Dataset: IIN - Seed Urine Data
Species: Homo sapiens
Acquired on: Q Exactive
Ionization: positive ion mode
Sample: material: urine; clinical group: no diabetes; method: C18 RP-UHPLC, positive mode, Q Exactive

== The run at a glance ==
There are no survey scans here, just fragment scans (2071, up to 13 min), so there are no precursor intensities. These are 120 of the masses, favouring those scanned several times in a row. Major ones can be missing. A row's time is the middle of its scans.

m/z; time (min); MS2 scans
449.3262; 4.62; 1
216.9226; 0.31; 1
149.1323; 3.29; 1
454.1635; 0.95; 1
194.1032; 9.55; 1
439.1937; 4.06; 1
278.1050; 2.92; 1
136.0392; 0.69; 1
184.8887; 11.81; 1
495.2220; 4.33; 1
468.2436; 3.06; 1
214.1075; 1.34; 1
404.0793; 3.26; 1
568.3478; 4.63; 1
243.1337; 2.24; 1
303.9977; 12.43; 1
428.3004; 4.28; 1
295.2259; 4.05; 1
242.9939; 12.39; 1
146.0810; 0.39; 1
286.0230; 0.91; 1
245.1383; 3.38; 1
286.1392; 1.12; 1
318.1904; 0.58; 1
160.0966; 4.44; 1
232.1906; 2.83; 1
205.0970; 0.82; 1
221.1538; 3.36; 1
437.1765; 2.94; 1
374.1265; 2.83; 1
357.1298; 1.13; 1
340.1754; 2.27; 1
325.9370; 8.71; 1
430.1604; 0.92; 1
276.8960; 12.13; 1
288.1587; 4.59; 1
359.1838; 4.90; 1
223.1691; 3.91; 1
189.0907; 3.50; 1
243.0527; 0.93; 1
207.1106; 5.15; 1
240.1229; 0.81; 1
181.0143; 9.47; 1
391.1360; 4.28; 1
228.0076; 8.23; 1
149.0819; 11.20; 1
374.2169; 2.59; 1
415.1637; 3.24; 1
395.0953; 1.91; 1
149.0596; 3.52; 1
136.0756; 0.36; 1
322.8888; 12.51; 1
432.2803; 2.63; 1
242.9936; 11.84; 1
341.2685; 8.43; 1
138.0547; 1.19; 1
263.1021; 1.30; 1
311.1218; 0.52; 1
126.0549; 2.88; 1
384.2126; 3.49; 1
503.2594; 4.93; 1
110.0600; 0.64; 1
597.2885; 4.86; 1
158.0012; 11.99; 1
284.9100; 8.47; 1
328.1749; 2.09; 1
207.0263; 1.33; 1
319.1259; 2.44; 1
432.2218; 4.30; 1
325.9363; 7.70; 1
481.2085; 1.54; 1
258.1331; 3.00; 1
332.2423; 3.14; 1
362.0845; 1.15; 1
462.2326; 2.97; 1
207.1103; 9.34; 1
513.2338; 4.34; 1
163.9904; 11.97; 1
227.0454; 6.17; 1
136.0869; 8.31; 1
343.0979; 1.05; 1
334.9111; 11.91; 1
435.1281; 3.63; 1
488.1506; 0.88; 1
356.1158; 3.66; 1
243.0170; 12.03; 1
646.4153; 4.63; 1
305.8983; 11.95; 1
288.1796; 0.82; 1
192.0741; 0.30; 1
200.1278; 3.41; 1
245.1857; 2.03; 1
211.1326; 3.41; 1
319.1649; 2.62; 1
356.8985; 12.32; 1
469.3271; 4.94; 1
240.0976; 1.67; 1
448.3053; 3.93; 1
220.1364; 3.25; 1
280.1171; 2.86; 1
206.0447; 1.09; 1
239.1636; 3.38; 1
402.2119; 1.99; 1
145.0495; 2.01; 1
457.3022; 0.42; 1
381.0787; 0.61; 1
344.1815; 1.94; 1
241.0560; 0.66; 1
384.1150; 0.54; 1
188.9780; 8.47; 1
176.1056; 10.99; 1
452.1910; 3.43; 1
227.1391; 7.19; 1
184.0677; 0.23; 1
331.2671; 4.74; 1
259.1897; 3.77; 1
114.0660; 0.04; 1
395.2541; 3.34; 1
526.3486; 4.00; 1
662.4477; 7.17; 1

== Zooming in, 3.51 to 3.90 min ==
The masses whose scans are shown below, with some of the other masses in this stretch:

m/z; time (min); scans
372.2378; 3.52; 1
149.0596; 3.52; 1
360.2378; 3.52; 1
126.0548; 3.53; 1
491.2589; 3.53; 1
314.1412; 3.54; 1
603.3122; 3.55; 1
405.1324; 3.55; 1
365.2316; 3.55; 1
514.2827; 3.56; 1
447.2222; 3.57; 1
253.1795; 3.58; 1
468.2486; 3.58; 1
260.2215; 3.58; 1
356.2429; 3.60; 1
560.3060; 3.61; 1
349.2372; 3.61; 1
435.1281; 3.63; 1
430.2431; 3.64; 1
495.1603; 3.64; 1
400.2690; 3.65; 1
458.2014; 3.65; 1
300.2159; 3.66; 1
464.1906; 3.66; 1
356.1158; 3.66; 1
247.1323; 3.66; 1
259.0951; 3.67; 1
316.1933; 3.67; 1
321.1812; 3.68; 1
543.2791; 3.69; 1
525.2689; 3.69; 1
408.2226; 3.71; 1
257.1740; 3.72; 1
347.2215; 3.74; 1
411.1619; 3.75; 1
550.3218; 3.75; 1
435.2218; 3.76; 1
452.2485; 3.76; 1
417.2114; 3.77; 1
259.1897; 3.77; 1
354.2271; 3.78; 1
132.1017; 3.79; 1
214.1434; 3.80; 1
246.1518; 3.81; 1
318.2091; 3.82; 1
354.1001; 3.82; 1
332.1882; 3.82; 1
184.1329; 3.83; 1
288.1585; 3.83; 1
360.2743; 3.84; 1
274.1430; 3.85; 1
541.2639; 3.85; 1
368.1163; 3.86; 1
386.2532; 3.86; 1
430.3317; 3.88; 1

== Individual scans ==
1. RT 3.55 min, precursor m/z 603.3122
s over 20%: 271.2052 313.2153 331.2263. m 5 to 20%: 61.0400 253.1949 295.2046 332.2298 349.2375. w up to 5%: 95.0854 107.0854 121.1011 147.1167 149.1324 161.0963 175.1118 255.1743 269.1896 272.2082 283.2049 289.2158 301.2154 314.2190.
Ranked ion formulas (unconfirmed): C28H47N2O12+ 0.37.

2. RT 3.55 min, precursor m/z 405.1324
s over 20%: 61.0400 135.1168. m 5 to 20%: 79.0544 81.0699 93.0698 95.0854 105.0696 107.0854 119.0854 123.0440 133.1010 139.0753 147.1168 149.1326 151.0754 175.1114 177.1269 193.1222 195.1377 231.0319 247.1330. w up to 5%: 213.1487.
Ranked ion formulas (unconfirmed): C16H25N2O8S+ 0.62. If right, neutral C16H24N2O8S, [M+H]+. If C16H25N2O8S+: fragments: 247.1330 C15H19O3+, 231.0319 C9H11O5S+, 213.1487 C12H21O3+, 195.1377 C12H19O2+, 193.1222 C12H17O2+, 177.1269 C12H17O+, 175.1114 C12H15O+, 151.0754 C9H11O2+, 149.1326 C11H17+, 147.1168 C11H15+, 139.0753 C8H11O2+, 135.1168 C10H15+, 133.1010 C10H13+, 123.0440 C7H7O2+, 119.0854 C9H11+, 107.0854 C8H11+, 105.0696 C8H9+, 95.0854 C7H11+, 93.0698 C7H9+, 81.0699 C6H9+, 79.0544 C6H7+.

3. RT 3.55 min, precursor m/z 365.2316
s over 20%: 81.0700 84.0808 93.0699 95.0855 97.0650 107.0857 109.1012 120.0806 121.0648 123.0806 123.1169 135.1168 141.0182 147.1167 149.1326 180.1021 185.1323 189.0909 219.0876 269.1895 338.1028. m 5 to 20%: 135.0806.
Small ions: 149.1326 C11H17+, 147.1167 C11H15+, 135.1168 C10H15+, 135.0806 C9H11O+, 123.1169 C9H15+, 123.0806 C8H11O+, 121.0648 C8H9O+, 120.0806 C8H10N+, 109.1012 C8H13+, 107.0857 C8H11+, 97.0650 C6H9O+, 95.0855 C7H11+, 93.0699 C7H9+, 84.0808 C5H10N+, 81.0700 C6H9+. Often a marker: 120.0806 (phenylalanine immonium), 84.0808 (lysine or pipecolate immonium); isomers are possible.

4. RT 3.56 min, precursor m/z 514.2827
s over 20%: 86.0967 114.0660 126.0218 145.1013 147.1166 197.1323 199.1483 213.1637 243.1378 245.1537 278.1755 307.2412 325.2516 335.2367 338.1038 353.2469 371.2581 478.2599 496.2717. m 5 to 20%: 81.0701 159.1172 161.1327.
Likely CC(CCC(=O)NCCS(=O)(=O)O)C1CCC2C3C(O)CC4CC(O)CCC4(C)C3CC(=O)C12C or a close isomer (C26H43NO7S, [M+H]+). (p = 0.73). Likely class: Steroids and steroid derivatives.
Peak assignments: m/z 81.0701 C6H9+; m/z 86.0967 C5H12N+; m/z 126.0218 C2H8NO3S+; m/z 145.1013 C11H13+; m/z 147.1166 C11H15+; m/z 159.1172 C12H15+; m/z 161.1327 C12H17+; m/z 197.1323 C15H17+; m/z 199.1483 C15H19+; m/z 213.1637 C16H21+; m/z 243.1378 C16H19O2+; m/z 245.1537 C16H21O2+; m/z 278.1755 C16H24NO3+; m/z 307.2412 C23H31+; m/z 325.2516 C23H33O+; m/z 335.2367 C24H31O+; m/z 353.2469 C24H33O2+; m/z 371.2581 C24H35O3+; m/z 478.2599 C26H40NO5S+; m/z 496.2717 C26H42NO6S+
Chance of each structure for C26H43NO7S [M+H]+: CC(CCC(=O)NCCS(=O)(=O)O)C1CCC2C3C(O)CC4CC(O)CCC4(C)C3CC(=O)C12C (34%); something else (66%)

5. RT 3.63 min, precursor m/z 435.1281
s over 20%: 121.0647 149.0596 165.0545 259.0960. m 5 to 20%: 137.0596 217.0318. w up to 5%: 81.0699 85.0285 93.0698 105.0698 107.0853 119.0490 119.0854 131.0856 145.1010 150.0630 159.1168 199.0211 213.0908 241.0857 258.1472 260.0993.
C21H23O10+; most likely C21H22O10 as [M+H]+. No structure assigned. (p = 0.95).
Peak assignments: m/z 121.0647 C8H9O+; m/z 137.0596 C8H9O2+; m/z 149.0596 C9H9O2+; m/z 165.0545 C9H9O3+; m/z 213.0908 C14H13O2+; m/z 241.0857 C15H13O3+; m/z 259.0960 C15H15O4+
Chance of each structure for C21H22O10 [M+H]+: CC(C(=O)c1ccc(OC2OC(C(=O)O)C(O)C(O)C2O)cc1O)c1ccc(O)cc1 (23%); something else (77%)

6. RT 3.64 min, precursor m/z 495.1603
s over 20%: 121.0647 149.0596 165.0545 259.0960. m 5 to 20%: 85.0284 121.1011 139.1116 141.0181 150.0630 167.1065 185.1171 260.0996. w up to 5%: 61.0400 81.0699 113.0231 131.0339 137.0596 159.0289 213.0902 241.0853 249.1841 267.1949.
Ranked ion formulas (unconfirmed): C22H27N2O11+ 0.67. If C22H27N2O11+: peaks explained: 259.0960 C15H15O4+, 185.1171 C10H17O3+, 167.1065 C10H15O2+, 165.0545 C9H9O3+, 159.0289 C6H7O5+, 149.0596 C9H9O2+, 141.0181 C6H5O4+, 139.1116 C9H15O+, 137.0596 C8H9O2+, 121.1011 C9H13+, 121.0647 C8H9O+, 85.0284 C4H5O2+.

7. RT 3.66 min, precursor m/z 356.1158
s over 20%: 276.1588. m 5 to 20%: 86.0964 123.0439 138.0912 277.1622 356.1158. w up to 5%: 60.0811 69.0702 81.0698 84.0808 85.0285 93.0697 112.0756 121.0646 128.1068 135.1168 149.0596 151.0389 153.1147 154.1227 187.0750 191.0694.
C16H22NO6S+; most likely C16H21NO6S as [M+H]+. No structure assigned. (p = 0.94).
Peak assignments: m/z 85.0285 C4H5O2+; m/z 86.0964 C5H12N+; m/z 112.0756 C6H10NO+; m/z 123.0439 C7H7O2+; m/z 138.0912 C8H12NO+; m/z 149.0596 C9H9O2+; m/z 276.1588 C16H22NO3+; m/z 356.1158 C16H22NO6S+ precursor
Chance of each structure for C16H21NO6S [M+H]+: O=C(C=CCCc1ccc(OS(=O)(=O)O)c(O)c1)N1CCCCC1 (in silico) (9%); O=C(C=CCCc1ccc(O)c(OS(=O)(=O)O)c1)N1CCCCC1 (in silico) (6%); something else (85%)

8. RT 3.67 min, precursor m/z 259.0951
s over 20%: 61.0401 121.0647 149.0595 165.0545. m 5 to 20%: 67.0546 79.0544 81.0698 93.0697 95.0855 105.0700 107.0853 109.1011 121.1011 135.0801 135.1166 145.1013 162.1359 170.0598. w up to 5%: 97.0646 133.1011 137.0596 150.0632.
Likely O-Desmethylangolensin, CC(C(=O)c1ccc(O)cc1O)c1ccc(O)cc1 or a close isomer (C15H14O4, [M+H]+). (p = 0.72).
Peak assignments: m/z 67.0546 C5H7+; m/z 79.0544 C6H7+; m/z 81.0698 C6H9+; m/z 93.0697 C7H9+; m/z 95.0855 C7H11+; m/z 97.0646 C6H9O+; m/z 105.0700 C8H9+; m/z 107.0853 C8H11+; m/z 121.0647 C8H9O+; m/z 135.0801 C9H11O+; m/z 137.0596 C8H9O2+; m/z 145.1013 C11H13+; m/z 149.0595 C9H9O2+; m/z 165.0545 C9H9O3+
Chance of each structure for C15H14O4 [M+H]+: O-Desmethylangolensin, CC(C(=O)c1ccc(O)cc1O)c1ccc(O)cc1 (32%); something else (68%)

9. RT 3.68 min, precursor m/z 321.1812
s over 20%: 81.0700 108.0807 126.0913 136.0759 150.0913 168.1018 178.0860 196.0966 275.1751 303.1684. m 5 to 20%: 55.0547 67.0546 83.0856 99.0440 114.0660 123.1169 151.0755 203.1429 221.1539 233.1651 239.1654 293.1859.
C17H25N2O4+; most likely C17H24N2O4 as [M+H]+. No structure assigned. (p = 0.89).
Peak assignments: m/z 55.0547 C4H7+; m/z 67.0546 C5H7+; m/z 81.0700 C6H9+; m/z 83.0856 C6H11+; m/z 99.0440 C5H7O2+; m/z 108.0807 C7H10N+; m/z 123.1169 C9H15+; m/z 126.0913 C7H12NO+; m/z 136.0759 C8H10NO+; m/z 150.0913 C9H12NO+; m/z 151.0755 C9H11O2+; m/z 168.1018 C9H14NO2+; m/z 178.0860 C10H12NO2+; m/z 196.0966 C10H14NO3+; m/z 203.1429 C14H19O+; m/z 221.1539 C14H21O2+; m/z 233.1651 C14H21N2O+; m/z 275.1751 C16H23N2O2+; m/z 293.1859 C16H25N2O3+

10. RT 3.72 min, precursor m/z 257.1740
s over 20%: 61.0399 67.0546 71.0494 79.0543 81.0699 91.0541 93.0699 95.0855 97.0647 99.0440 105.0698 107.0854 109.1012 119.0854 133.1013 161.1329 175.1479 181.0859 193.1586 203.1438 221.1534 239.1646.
Ion formula C14H25O4+; adduct and structure open. (p = 0.99).
Peak assignments: m/z 67.0546 C5H7+; m/z 71.0494 C4H7O+; m/z 79.0543 C6H7+; m/z 81.0699 C6H9+; m/z 91.0541 C7H7+; m/z 93.0699 C7H9+; m/z 95.0855 C7H11+; m/z 97.0647 C6H9O+; m/z 99.0440 C5H7O2+; m/z 105.0698 C8H9+; m/z 107.0854 C8H11+; m/z 109.1012 C8H13+; m/z 119.0854 C9H11+; m/z 133.1013 C10H13+; m/z 161.1329 C12H17+; m/z 175.1479 C13H19+; m/z 193.1586 C13H21O+; m/z 203.1438 C14H19O+; m/z 221.1534 C14H21O2+; m/z 239.1646 C14H23O3+

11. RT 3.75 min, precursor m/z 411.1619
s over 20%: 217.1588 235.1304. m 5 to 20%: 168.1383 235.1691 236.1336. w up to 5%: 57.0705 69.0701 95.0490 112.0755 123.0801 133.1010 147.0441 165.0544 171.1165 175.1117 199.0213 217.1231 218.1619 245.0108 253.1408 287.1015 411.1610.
C18H28NaO9+; most likely C18H28O9 as [M+Na]+. No structure assigned. (p = 0.90).
Peak assignments: m/z 217.1588 C15H21O+; m/z 235.1304 C12H20NaO3+; m/z 235.1691 C15H23O2+; m/z 411.1610 C18H28NaO9+ precursor

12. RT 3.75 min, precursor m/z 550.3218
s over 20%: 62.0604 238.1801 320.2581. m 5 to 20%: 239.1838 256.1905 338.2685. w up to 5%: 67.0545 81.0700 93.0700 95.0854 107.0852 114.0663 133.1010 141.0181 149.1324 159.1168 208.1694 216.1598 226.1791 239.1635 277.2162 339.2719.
C26H48NO11+; most likely C26H47NO11 as [M+H]+. No structure assigned. (p = 0.92).
Peak assignments: m/z 62.0604 C2H8NO+; m/z 141.0181 C6H5O4+; m/z 238.1801 C14H24NO2+; m/z 239.1635 C14H23O3+; m/z 256.1905 C14H26NO3+; m/z 320.2581 C20H34NO2+; m/z 338.2685 C20H36NO3+

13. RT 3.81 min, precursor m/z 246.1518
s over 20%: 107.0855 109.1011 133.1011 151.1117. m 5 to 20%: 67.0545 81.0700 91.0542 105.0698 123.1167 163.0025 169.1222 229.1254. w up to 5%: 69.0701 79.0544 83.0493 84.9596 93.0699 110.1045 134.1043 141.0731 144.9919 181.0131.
Ion formula C12H24NO2S+; adduct and structure open. (p = 0.97).
Peak assignments: m/z 67.0545 C5H7+; m/z 69.0701 C5H9+; m/z 81.0700 C6H9+; m/z 91.0542 C7H7+; m/z 93.0699 C7H9+; m/z 105.0698 C8H9+; m/z 107.0855 C8H11+; m/z 109.1011 C8H13+; m/z 123.1167 C9H15+; m/z 133.1011 C10H13+; m/z 151.1117 C10H15O+; m/z 169.1222 C10H17O2+; m/z 229.1254 C12H21O2S+

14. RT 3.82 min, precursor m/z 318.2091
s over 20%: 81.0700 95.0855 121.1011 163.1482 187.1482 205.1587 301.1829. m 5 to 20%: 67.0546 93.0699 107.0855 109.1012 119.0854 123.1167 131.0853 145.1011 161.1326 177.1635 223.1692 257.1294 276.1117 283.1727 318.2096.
C16H32NO3S+; most likely C16H28O3S as [M+NH4]+. No structure assigned. (p = 0.83).
Peak assignments: m/z 67.0546 C5H7+; m/z 81.0700 C6H9+; m/z 93.0699 C7H9+; m/z 95.0855 C7H11+; m/z 107.0855 C8H11+; m/z 109.1012 C8H13+; m/z 119.0854 C9H11+; m/z 121.1011 C9H13+; m/z 123.1167 C9H15+; m/z 131.0853 C10H11+; m/z 145.1011 C11H13+; m/z 161.1326 C12H17+; m/z 163.1482 C12H19+; m/z 177.1635 C13H21+; m/z 187.1482 C14H19+; m/z 205.1587 C14H21O+; m/z 223.1692 C14H23O2+; m/z 283.1727 C16H27O2S+; m/z 301.1829 C16H29O3S+; m/z 318.2096 C16H32NO3S+ precursor

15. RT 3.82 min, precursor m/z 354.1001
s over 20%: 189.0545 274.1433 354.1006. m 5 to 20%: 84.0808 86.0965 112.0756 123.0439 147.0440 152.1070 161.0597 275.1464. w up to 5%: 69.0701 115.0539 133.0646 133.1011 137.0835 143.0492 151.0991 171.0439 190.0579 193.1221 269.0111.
C16H20NO6S+; most likely C16H19NO6S as [M+H]+. No structure assigned. (p = 0.99).
Peak assignments: m/z 84.0808 C5H10N+; m/z 86.0965 C5H12N+; m/z 112.0756 C6H10NO+; m/z 123.0439 C7H7O2+; m/z 147.0440 C9H7O2+; m/z 152.1070 C9H14NO+; m/z 161.0597 C10H9O2+; m/z 171.0439 C11H7O2+; m/z 189.0545 C11H9O3+; m/z 274.1433 C16H20NO3+; m/z 354.1006 C16H20NO6S+ precursor
Chance of each structure for C16H19NO6S [M+H]+: O=C(C=CC=Cc1ccc(O)c(OS(=O)(=O)O)c1)N1CCCCC1 (in silico) (8%); O=C(C=CC=Cc1ccc(OS(=O)(=O)O)c(O)c1)N1CCCCC1 (in silico) (7%); something else (85%)

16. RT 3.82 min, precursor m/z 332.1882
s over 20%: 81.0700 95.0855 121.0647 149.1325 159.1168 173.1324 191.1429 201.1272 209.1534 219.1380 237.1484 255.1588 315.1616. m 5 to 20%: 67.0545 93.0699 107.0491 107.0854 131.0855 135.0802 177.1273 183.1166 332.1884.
Ion formula C16H30NO4S+; adduct and structure open. (p = 0.90).
Peak assignments: m/z 67.0545 C5H7+; m/z 81.0700 C6H9+; m/z 93.0699 C7H9+; m/z 95.0855 C7H11+; m/z 107.0491 C7H7O+; m/z 107.0854 C8H11+; m/z 121.0647 C8H9O+; m/z 131.0855 C10H11+; m/z 135.0802 C9H11O+; m/z 149.1325 C11H17+; m/z 159.1168 C12H15+; m/z 173.1324 C13H17+; m/z 177.1273 C12H17O+; m/z 183.1166 C14H15+; m/z 191.1429 C13H19O+; m/z 201.1272 C14H17O+; m/z 209.1534 C13H21O2+; m/z 219.1380 C14H19O2+; m/z 237.1484 C14H21O3+; m/z 255.1588 C14H23O4+; m/z 315.1616 C16H27O4S+; m/z 332.1884 C16H30NO4S+ precursor

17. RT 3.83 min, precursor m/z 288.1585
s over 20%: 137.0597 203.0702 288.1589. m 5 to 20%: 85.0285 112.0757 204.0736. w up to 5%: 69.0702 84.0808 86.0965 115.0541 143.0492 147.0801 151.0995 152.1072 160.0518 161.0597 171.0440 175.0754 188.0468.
Ion formula C17H22NO3+; adduct and structure open. (p = 1.00). Likely class: Phenols.
Peak assignments: m/z 84.0808 C5H10N+; m/z 85.0285 C4H5O2+; m/z 86.0965 C5H12N+; m/z 112.0757 C6H10NO+; m/z 137.0597 C8H9O2+; m/z 143.0492 C10H7O+; m/z 171.0440 C11H7O2+; m/z 175.0754 C11H11O2+; m/z 203.0702 C12H11O3+; m/z 288.1589 C17H22NO3+ precursor

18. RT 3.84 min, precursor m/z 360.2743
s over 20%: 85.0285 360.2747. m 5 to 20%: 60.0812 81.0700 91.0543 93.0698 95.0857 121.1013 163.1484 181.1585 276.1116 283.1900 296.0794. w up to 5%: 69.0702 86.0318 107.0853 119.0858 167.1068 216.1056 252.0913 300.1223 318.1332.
[M+H]+ of CAR 12:0;O, C19H37NO5 (rule-based lipid annotation).
Peak assignments: m/z 60.0812 C3H10N+; m/z 81.0700 C6H9+; m/z 85.0285 C4H5O2+; m/z 91.0543 C7H7+; m/z 93.0698 C7H9+; m/z 95.0857 C7H11+; m/z 121.1013 C9H13+; m/z 163.1484 C12H19+; m/z 181.1585 C12H21O+; m/z 283.1900 C16H27O4+; m/z 360.2747 C19H38NO5+ precursor

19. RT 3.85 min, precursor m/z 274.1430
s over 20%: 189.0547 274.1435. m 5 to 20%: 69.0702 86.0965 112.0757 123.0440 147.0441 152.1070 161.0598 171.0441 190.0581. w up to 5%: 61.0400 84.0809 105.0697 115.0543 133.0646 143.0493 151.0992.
Ion formula C16H20NO3+; adduct and structure open. (p = 1.00). Likely class: Piperidines.
Peak assignments: m/z 69.0702 C5H9+; m/z 84.0809 C5H10N+; m/z 86.0965 C5H12N+; m/z 112.0757 C6H10NO+; m/z 123.0440 C7H7O2+; m/z 133.0646 C9H9O+; m/z 147.0441 C9H7O2+; m/z 152.1070 C9H14NO+; m/z 161.0598 C10H9O2+; m/z 171.0441 C11H7O2+; m/z 189.0547 C11H9O3+; m/z 274.1435 C16H20NO3+ precursor

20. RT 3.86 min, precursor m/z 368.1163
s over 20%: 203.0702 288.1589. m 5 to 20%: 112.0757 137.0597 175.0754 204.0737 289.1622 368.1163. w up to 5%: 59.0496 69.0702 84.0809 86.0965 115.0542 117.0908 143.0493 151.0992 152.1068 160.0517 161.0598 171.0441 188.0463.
C17H22NO6S+; most likely C17H21NO6S as [M+H]+. No structure assigned. (p = 0.99).
Peak assignments: m/z 84.0809 C5H10N+; m/z 112.0757 C6H10NO+; m/z 137.0597 C8H9O2+; m/z 175.0754 C11H11O2+; m/z 203.0702 C12H11O3+; m/z 288.1589 C17H22NO3+; m/z 368.1163 C17H22NO6S+ precursor
Chance of each structure for C17H21NO6S [M+H]+: COc1cc(C=CC=CC(=O)N2CCCCC2)ccc1OS(=O)(=O)O (in silico) (21%); something else (79%)

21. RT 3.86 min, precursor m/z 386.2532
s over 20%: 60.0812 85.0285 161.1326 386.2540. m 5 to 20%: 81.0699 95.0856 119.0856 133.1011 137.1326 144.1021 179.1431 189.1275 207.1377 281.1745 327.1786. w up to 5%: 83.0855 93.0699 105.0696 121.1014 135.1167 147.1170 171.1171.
Lipid: CAR 13:2;O2 (C20H35NO6, [M+H]+).
Peak assignments: m/z 60.0812 C3H10N+; m/z 81.0699 C6H9+; m/z 83.0855 C6H11+; m/z 85.0285 C4H5O2+; m/z 93.0699 C7H9+; m/z 95.0856 C7H11+; m/z 105.0696 C8H9+; m/z 119.0856 C9H11+; m/z 121.1014 C9H13+; m/z 133.1011 C10H13+; m/z 135.1167 C10H15+; m/z 137.1326 C10H17+; m/z 144.1021 C7H14NO2+; m/z 147.1170 C11H15+; m/z 161.1326 C12H17+; m/z 171.1171 C13H15+; m/z 179.1431 C12H19O+; m/z 189.1275 C13H17O+; m/z 207.1377 C13H19O2+; m/z 281.1745 C16H25O4+; m/z 327.1786 C17H27O6+; m/z 386.2540 C20H36NO6+ precursor

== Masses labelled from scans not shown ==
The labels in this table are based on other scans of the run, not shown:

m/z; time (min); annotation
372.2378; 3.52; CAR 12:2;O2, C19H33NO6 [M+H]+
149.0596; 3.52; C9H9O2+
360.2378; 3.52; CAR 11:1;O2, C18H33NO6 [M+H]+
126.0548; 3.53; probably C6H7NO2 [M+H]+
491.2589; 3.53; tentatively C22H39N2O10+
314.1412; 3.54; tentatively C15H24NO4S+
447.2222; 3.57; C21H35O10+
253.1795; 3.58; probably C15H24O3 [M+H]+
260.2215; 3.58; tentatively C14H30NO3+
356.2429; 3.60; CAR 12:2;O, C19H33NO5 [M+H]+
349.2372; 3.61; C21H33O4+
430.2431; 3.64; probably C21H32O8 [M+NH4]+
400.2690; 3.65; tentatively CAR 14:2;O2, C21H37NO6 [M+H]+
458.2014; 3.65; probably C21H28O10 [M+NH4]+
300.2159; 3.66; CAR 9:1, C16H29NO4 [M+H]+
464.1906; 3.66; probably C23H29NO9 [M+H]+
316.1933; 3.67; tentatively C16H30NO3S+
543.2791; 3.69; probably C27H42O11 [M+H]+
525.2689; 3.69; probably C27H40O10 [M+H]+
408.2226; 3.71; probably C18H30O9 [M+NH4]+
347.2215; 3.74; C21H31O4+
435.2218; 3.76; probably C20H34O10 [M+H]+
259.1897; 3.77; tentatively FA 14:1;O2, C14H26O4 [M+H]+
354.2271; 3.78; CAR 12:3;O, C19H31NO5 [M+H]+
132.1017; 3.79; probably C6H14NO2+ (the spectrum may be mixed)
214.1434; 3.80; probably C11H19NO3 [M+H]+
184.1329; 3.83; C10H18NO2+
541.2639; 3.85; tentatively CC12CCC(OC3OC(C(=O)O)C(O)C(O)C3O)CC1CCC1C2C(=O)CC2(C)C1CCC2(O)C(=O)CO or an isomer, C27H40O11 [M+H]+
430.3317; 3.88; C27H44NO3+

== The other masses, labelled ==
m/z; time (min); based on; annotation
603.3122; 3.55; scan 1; unknown
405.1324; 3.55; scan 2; unknown
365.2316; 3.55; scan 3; unknown
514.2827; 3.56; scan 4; likely CC(CCC(=O)NCCS(=O)(=O)O)C1CCC2C3C(O)CC4CC(O)CCC4(C)C3CC(=O)C12C or an isomer, C26H43NO7S [M+H]+
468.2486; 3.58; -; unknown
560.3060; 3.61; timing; probably [M+NH4]+ of the molecule that gives 543.2791 (C27H42O11)
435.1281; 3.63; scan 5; probably C21H22O10 [M+H]+
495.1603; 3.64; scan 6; unknown
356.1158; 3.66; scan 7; probably C16H21NO6S [M+H]+
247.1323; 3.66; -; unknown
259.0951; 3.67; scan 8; likely O-Desmethylangolensin or an isomer, C15H14O4 [M+H]+
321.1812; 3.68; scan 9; probably C17H24N2O4 [M+H]+
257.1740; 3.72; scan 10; C14H25O4+
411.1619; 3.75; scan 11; probably C18H28O9 [M+Na]+
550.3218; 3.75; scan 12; probably C26H47NO11 [M+H]+
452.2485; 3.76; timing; probably [M+NH4]+ of the molecule that gives 435.2218 (C20H34O10)
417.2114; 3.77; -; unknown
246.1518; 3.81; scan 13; C12H24NO2S+
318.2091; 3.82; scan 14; probably C16H28O3S [M+NH4]+
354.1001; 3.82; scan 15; probably C16H19NO6S [M+H]+
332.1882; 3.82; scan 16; C16H30NO4S+
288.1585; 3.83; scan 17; C17H22NO3+
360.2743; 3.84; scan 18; CAR 12:0;O, C19H37NO5 [M+H]+
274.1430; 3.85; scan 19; C16H20NO3+
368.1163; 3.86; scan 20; probably C17H21NO6S [M+H]+
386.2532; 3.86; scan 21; CAR 13:2;O2, C20H35NO6 [M+H]+

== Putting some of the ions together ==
- At 3.69 min, 2 masses probably come from one molecule, C27H42O11: 543.2791 [M+H]+ and 560.3060 [M+NH4]+.
- At 3.76 min, 2 masses probably come from one molecule, C20H34O10: 435.2218 [M+H]+ and 452.2485 [M+NH4]+.